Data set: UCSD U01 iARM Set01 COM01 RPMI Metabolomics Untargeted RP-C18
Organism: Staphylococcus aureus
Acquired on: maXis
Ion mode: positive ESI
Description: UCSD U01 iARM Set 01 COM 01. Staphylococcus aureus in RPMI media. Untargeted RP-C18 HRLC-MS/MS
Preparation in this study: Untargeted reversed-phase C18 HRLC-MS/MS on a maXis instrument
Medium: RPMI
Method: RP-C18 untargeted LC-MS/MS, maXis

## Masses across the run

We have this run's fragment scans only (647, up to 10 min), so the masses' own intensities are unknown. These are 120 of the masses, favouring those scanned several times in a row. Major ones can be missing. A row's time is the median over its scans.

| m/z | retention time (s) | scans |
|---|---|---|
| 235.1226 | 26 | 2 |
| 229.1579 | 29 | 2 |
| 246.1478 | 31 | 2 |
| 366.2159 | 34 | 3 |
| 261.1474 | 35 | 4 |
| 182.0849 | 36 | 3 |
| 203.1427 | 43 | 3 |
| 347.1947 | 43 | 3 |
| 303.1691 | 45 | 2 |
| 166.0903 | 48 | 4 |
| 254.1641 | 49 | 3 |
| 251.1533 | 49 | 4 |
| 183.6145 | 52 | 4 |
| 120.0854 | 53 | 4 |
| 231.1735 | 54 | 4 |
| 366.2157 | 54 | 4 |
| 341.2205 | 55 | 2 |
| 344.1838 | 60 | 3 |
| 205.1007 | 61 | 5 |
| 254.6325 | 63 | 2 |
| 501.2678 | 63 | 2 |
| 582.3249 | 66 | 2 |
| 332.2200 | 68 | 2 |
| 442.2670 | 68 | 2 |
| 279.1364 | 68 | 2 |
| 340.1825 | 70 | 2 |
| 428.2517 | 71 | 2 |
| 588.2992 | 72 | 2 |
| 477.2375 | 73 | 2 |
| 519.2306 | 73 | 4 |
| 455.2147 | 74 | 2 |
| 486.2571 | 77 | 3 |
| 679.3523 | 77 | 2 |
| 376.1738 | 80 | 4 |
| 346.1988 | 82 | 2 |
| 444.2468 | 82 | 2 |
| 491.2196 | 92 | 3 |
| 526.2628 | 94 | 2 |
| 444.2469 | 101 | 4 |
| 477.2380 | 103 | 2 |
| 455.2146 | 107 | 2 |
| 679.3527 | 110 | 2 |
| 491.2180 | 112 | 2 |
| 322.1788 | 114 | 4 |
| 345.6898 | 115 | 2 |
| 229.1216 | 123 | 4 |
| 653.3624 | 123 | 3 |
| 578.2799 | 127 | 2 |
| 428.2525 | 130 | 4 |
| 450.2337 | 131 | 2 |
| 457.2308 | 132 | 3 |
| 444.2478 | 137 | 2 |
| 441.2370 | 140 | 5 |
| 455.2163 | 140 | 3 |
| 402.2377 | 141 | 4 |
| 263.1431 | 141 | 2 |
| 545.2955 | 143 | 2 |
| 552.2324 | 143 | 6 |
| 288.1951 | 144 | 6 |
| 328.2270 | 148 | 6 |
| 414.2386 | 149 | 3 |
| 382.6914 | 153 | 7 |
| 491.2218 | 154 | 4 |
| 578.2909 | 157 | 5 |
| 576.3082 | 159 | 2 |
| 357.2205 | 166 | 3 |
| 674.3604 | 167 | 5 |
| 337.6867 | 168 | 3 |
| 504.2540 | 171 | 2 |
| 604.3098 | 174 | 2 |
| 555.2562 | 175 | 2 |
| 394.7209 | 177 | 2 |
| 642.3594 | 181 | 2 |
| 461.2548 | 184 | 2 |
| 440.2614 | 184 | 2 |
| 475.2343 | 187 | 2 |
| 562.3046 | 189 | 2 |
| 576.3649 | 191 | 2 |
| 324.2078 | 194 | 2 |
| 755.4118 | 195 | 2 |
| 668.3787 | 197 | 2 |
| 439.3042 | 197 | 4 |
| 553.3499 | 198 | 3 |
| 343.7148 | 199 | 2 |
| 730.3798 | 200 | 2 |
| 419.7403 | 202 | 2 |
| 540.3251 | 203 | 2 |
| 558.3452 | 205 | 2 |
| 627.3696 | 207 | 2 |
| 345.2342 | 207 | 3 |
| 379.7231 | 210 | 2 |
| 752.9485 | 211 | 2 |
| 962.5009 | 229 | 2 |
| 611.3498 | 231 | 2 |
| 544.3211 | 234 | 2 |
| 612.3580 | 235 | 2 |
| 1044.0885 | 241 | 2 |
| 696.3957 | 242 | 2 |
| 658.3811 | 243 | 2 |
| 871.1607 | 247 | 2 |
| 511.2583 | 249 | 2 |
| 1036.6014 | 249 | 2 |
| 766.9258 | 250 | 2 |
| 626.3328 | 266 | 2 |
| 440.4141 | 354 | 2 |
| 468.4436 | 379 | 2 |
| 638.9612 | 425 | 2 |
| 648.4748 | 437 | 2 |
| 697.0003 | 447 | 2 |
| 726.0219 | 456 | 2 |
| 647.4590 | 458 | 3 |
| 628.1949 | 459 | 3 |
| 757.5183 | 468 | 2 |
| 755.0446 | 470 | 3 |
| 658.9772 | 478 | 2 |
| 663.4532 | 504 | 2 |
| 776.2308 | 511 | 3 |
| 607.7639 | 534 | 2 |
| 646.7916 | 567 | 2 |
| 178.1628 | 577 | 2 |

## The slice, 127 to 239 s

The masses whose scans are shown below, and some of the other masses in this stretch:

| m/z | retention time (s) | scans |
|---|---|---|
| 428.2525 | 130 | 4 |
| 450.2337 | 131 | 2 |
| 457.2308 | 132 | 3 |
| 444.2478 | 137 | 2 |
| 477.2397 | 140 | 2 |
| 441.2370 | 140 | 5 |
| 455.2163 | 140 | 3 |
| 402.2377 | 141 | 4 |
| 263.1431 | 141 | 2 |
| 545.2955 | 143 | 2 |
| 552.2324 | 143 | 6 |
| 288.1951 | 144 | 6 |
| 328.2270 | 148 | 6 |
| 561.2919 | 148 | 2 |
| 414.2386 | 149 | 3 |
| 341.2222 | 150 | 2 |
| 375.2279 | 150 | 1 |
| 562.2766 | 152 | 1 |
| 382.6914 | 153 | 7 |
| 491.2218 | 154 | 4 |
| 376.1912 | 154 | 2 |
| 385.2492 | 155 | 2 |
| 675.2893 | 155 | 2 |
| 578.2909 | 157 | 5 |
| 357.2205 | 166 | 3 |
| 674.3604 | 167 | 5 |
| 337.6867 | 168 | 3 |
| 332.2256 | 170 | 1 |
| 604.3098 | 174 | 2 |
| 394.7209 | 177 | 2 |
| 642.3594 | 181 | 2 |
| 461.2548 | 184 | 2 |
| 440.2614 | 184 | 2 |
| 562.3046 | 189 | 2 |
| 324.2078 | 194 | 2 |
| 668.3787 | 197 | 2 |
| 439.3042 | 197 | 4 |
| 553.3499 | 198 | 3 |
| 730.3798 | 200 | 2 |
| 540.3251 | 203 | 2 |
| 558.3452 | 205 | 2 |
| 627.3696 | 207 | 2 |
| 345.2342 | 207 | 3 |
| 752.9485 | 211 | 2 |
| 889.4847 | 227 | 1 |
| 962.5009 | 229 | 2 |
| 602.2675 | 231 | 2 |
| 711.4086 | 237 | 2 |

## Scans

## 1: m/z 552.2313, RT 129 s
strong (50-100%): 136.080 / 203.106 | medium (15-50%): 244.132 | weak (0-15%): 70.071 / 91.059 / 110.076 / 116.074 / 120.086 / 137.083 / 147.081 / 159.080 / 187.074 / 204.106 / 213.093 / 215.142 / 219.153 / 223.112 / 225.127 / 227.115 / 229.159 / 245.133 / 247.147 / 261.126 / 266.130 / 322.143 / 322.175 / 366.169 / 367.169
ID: Tentatively CC(NC(=O)C(N)CC(=O)O)C(=O)NC(Cc1ccc(O)cc1)C(=O)N1CCCC1C(=O)NC(CO)C(=O)O or a related isomer (C24H33N5O10, [M+H]+). Likely class: Polypeptides.
Annotated peaks:
- 147.081 = C10H11O+
- 159.080 = C11H11O+
- 203.106 = C13H15O2+

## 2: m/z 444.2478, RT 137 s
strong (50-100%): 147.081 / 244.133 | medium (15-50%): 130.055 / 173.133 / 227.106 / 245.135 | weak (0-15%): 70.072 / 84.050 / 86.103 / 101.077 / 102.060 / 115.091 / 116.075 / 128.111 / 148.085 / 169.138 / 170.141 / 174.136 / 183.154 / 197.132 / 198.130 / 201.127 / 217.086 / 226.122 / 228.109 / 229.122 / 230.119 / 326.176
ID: C19H34N5O7+; most likely C19H33N5O7 as [M+H]+. No structure assigned. A better scan would help confirm this.
Chance of each structure for C19H33N5O7 [M+H]+:
- CCC(C)C(NC(=O)C(N)CO)C(=O)N1CCCC1C(=O)NC(CCC(N)=O)C(=O)O (in silico) (0.10)
- CC(C)CC(NC(=O)C(N)CO)C(=O)N1CCCC1C(=O)NC(CCC(N)=O)C(=O)O (in silico) (0.05)
- other (0.85)
Annotated peaks:
- 147.081 = C10H11O+
- 173.133 = C13H17+
- 197.132 = C15H17+
- 201.127 = C14H17O+
- 227.106 = C15H15O2+
- 244.133 = C15H18NO2+

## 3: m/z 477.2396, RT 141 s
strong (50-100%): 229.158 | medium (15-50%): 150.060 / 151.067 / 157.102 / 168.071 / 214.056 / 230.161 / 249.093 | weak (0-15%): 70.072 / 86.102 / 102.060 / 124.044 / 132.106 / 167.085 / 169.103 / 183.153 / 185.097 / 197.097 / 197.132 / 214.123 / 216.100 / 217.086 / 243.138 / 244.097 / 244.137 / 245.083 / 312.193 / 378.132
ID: Ion formula probably C20H37N4O7S+. A better scan would help confirm this.
Annotated peaks:
- 124.044 = C3H10NO2S+
- 150.060 = C5H12NO2S+
- 157.102 = C12H13+
- 168.071 = C5H14NO3S+
- 185.097 = C13H13O+
- 197.132 = C15H17+
- 214.123 = C14H16NO+
- 217.086 = C13H13O3+
- 229.158 = C16H21O+
- 243.138 = C16H19O2+
- 244.137 = C12H22NO2S+
- 378.132 = C14H24N3O7S+ (C6H13N lost)

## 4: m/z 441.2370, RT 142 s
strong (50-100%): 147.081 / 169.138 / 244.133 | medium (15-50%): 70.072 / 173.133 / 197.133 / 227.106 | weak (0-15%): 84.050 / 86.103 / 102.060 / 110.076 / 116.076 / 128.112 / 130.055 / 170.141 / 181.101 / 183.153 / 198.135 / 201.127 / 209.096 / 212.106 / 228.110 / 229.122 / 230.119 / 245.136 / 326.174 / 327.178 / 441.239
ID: Ion formula probably C20H33N4O7+. A better scan would help confirm this.
Annotated peaks:
- 147.081 = C10H11O+
- 173.133 = C13H17+
- 197.133 = C15H17+
- 201.127 = C14H17O+
- 227.106 = C15H15O2+
- 229.122 = C15H17O2+
- 244.133 = C15H18NO2+
- 441.239 = C20H33N4O7+ (precursor)

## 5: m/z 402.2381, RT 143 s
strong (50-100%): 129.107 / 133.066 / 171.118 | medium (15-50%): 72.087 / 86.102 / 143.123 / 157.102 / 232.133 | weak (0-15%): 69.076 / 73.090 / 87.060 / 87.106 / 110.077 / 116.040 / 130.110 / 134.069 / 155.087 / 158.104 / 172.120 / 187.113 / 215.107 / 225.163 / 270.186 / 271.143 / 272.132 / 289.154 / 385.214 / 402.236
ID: Ion formula probably C17H32N5O6+. This spectrum alone may not be enough to confirm it.
Annotated peaks:
- 133.066 = C9H9O+
- 157.102 = C12H13+
- 171.118 = C13H15+
- 215.107 = C14H15O2+
- 232.133 = C14H18NO2+
- 402.236 = C17H32N5O6+ (precursor)

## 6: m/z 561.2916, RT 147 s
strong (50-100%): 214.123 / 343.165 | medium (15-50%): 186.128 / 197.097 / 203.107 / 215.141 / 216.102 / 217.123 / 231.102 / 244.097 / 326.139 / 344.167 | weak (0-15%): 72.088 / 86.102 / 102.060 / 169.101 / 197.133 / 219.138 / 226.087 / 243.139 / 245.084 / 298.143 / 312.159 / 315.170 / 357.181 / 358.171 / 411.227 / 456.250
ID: C23H41N6O10+; most likely C23H40N6O10 as [M+H]+. No structure assigned. A better scan would help confirm this.
Annotated peaks:
- 169.101 = C13H13+
- 186.128 = C13H16N+
- 197.097 = C14H13O+
- 197.133 = C15H17+
- 203.107 = C13H15O2+
- 214.123 = C14H16NO+
- 215.141 = C10H19N2O3+
- 216.102 = C13H14NO2+
- 217.123 = C14H17O2+
- 219.138 = C14H19O2+
- 226.087 = C14H12NO2+
- 231.102 = C14H15O3+
- 243.139 = C16H19O2+
- 244.097 = C14H14NO3+
- 315.170 = C13H23N4O5+
- 326.139 = C14H20N3O6+
- 343.165 = C14H23N4O6+
- 456.250 = C20H34N5O7+

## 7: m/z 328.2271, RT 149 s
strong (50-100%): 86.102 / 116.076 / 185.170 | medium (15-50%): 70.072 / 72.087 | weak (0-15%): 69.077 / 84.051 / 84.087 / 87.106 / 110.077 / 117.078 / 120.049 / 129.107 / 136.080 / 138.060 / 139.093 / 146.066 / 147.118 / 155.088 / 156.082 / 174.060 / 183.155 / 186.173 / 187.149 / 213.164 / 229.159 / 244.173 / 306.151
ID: Ion formula probably C16H30N3O4+. Some main peaks are unassigned, so the spectrum may be mixed.

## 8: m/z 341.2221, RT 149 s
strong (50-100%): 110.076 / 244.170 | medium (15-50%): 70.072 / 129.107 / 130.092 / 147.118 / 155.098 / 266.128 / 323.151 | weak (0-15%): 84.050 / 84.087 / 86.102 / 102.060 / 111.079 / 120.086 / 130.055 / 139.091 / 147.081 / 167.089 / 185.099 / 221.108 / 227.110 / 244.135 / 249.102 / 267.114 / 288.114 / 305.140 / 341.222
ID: Ion formula probably C16H29N4O4+. A better scan would help confirm this. Some main peaks are unassigned, so the spectrum may be mixed.

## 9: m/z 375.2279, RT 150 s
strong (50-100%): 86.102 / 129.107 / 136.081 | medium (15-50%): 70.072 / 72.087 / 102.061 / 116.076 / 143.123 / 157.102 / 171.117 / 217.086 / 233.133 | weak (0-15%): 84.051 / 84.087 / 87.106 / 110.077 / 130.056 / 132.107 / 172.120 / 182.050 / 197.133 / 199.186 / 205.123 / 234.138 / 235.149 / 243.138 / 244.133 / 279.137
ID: Ion formula probably C16H31N4O6+. This spectrum alone may not be enough to confirm it. Some main peaks are unassigned, so the spectrum may be mixed.

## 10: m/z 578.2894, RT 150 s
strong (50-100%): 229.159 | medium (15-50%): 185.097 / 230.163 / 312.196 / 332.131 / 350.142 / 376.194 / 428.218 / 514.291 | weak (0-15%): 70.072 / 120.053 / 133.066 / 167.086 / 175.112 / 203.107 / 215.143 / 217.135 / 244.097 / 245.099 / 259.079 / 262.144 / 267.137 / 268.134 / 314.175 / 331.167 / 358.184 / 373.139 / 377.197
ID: C24H44N5O9S+; most likely C24H43N5O9S as [M+H]+. No structure assigned.
Annotated peaks:
- 133.066 = C9H9O+
- 175.112 = C12H15O+
- 185.097 = C13H13O+
- 203.107 = C13H15O2+
- 215.143 = C15H19O+
- 217.135 = C13H17N2O+
- 229.159 = C16H21O+
- 262.144 = C15H20NO3+

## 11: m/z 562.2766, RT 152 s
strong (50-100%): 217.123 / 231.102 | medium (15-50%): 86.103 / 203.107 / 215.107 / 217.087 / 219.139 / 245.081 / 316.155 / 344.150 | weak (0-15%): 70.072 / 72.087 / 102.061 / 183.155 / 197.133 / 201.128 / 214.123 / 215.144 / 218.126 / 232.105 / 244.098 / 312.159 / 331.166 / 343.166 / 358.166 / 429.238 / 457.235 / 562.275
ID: Ion formula probably C23H40N5O11+. A better scan would help confirm this.
Annotated peaks:
- 197.133 = C15H17+
- 201.128 = C14H17O+
- 203.107 = C13H15O2+
- 214.123 = C14H16NO+
- 215.107 = C14H15O2+
- 215.144 = C15H19O+
- 217.087 = C13H13O3+
- 217.123 = C14H17O2+
- 219.139 = C14H19O2+
- 231.102 = C14H15O3+
- 244.098 = C14H14NO3+
- 312.159 = C14H22N3O5+
- 358.166 = C20H24NO5+
- 457.235 = C20H33N4O8+
- 562.275 = C23H40N5O11+ (precursor)

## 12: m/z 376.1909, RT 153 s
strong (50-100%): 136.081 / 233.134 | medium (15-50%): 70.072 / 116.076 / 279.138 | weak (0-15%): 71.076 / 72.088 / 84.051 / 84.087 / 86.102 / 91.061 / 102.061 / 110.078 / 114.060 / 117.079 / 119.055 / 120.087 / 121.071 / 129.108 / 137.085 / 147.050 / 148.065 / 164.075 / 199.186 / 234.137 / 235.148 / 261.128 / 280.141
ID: Composition C19H26N3O5+; not identified further. Some main peaks are unassigned, so the spectrum may be mixed.

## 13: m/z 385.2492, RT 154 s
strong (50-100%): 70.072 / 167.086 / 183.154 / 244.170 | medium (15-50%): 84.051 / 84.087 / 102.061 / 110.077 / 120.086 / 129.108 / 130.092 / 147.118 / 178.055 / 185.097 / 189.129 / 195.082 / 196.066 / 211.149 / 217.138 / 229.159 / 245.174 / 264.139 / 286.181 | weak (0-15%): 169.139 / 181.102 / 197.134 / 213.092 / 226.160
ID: Ion formula probably C18H33N4O5+. This spectrum alone may not be enough to confirm it.
Annotated peaks:
- 147.118 = C11H15+
- 167.086 = C13H11+
- 181.102 = C14H13+
- 185.097 = C13H13O+
- 189.129 = C13H17O+
- 195.082 = C14H11O+
- 197.134 = C15H17+
- 211.149 = C16H19+
- 226.160 = C16H20N+
- 229.159 = C16H21O+
- 244.170 = C16H22NO+

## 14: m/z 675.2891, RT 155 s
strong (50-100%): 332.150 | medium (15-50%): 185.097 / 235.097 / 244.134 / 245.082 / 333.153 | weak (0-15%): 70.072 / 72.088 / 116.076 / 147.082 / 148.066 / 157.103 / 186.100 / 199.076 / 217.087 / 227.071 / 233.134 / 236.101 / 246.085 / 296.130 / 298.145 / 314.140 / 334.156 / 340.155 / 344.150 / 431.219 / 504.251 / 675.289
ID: C27H43N6O14+; most likely C27H42N6O14 as [M+H]+. No structure assigned. A better scan would help confirm this.
Annotated peaks:
- 157.103 = C12H13+
- 185.097 = C13H13O+
- 244.134 = C15H18NO2+
- 675.289 = C27H43N6O14+ (precursor)

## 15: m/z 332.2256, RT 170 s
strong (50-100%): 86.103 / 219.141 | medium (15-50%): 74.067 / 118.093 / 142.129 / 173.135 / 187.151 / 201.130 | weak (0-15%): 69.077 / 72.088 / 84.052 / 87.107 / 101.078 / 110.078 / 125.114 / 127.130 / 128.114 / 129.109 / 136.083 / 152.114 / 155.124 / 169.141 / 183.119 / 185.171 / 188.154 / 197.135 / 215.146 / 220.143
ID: Ion formula probably C20H30NO3+. This spectrum alone may not be enough to confirm it. Some main peaks are unassigned, so the spectrum may be mixed.

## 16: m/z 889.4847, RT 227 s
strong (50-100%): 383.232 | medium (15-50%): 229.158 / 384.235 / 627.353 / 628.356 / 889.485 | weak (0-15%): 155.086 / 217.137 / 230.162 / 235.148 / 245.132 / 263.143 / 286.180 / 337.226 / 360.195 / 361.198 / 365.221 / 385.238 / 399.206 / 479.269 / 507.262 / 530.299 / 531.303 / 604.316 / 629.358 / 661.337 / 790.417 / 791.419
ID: Tentatively CCC(C)C(NC(=O)C1CCCN1C(=O)CNC(=O)C1CCCN1C(=O)C(Cc1ccccc1)NC(=O)C1CCCN1C(=O)C(Cc1ccc(O)cc1)NC(=O)C(N)C(C)C)C(=O)O or a related isomer (C46H64N8O10, [M+H]+). Likely class: Carboxylic acids and derivatives.
Chance of each structure for C46H64N8O10 [M+H]+:
- CCC(C)C(NC(=O)C1CCCN1C(=O)CNC(=O)C1CCCN1C(=O)C(Cc1ccccc1)NC(=O)C1CCCN1C(=O)C(Cc1ccc(O)cc1)NC(=O)C(N)C(C)C)C(=O)O (0.38)
- other (0.62)
Annotated peaks:
- 229.158 = C16H21O+
- 235.148 = C18H19+
- 263.143 = C19H19O+
- 889.485 = C46H65N8O10+ (precursor)

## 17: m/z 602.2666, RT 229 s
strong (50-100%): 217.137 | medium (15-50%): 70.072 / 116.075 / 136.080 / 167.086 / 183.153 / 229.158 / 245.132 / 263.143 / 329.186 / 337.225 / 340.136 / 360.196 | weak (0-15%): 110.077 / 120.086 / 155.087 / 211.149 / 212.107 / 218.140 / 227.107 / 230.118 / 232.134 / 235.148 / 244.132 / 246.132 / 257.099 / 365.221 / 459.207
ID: C29H40N5O7S+; most likely C29H39N5O7S as [M+H]+. No structure assigned. A better scan would help confirm this.
Chance of each structure for C29H39N5O7S [M+H]+:
- CSCCC(NC(=O)C1CCC(=O)N1)C(=O)N1CCCC1C(=O)NC(Cc1ccccc1)C(=O)N1CCCC1C(=O)O (in silico) (0.12)
- other (0.88)
Annotated peaks:
- 120.086 = C5H14NS+
- 136.080 = C5H14NOS+
- 155.087 = C12H11+
- 211.149 = C16H19+
- 217.137 = C10H21N2OS+
- 230.118 = C14H16NO2+
- 232.134 = C14H18NO2+
- 257.099 = C16H17OS+

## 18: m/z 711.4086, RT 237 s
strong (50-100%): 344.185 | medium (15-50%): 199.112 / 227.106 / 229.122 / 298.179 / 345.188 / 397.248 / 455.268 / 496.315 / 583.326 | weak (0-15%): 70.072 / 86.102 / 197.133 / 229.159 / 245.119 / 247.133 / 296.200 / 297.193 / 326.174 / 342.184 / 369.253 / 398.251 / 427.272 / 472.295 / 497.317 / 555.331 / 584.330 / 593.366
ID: Candidate ion formulas, none certain: C41H59O10+ 0.09.

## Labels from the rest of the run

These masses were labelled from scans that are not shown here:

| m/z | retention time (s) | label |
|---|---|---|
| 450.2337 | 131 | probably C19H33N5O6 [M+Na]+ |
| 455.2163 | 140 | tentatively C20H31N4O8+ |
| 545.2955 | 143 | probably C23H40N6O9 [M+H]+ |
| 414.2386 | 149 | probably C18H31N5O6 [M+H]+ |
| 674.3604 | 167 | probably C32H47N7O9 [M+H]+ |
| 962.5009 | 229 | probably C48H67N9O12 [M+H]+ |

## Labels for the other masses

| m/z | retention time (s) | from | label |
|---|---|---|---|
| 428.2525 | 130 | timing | probably [M+H]+ of the molecule that gives 450.2337 (C19H33N5O6) |
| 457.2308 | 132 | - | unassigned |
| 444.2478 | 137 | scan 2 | probably C19H33N5O7 [M+H]+ |
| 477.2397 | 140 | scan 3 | tentatively C20H37N4O7S+ |
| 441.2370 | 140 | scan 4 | tentatively C20H33N4O7+ |
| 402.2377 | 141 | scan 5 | tentatively C17H32N5O6+ |
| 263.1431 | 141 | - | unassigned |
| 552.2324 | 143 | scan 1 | tentatively CC(NC(=O)C(N)CC(=O)O)C(=O)NC(Cc1ccc(O)cc1)C(=O)N1CCCC1C(=O)NC(CO)C(=O)O or an isomer, C24H33N5O10 [M+H]+ |
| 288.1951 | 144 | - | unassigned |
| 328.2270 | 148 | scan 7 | tentatively C16H30N3O4+ (the spectrum may be mixed) |
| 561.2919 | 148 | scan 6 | probably C23H40N6O10 [M+H]+ |
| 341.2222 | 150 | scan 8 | tentatively C16H29N4O4+ (the spectrum may be mixed) |
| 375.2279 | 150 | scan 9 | tentatively C16H31N4O6+ (the spectrum may be mixed) |
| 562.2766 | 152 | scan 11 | tentatively C23H40N5O11+ |
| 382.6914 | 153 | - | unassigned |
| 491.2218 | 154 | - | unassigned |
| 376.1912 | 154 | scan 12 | probably C19H26N3O5+ (the spectrum may be mixed) |
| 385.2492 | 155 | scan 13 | tentatively C18H33N4O5+ |
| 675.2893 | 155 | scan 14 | probably C27H42N6O14 [M+H]+ |
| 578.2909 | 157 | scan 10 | probably C24H43N5O9S [M+H]+ |
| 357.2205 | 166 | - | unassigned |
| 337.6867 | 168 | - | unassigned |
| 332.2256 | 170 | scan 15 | tentatively C20H30NO3+ (the spectrum may be mixed) |
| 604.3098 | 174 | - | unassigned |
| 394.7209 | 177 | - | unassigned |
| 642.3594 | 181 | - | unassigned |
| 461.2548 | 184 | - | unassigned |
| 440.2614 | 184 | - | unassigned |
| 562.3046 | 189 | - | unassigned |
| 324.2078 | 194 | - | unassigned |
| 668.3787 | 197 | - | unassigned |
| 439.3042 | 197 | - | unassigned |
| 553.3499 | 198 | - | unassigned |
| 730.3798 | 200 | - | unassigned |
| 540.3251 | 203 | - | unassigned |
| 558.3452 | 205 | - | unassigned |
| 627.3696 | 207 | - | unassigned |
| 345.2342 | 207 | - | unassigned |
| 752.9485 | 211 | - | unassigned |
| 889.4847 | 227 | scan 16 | tentatively CCC(C)C(NC(=O)C1CCCN1C(=O)CNC(=O)C1CCCN1C(=O)C(Cc1ccccc1)NC(=O)C1CCCN1C(=O)C(Cc1ccc(O)cc1)NC(=O)C(N)C(C)C)C(=O)O or an isomer, C46H64N8O10 [M+H]+ |
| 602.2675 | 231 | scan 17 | probably C29H39N5O7S [M+H]+ |
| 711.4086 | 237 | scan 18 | unassigned |

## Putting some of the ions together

- At 131 s, 2 masses probably come from one molecule, C19H33N5O6: 450.2337 [M+Na]+ and 428.2525 [M+H]+.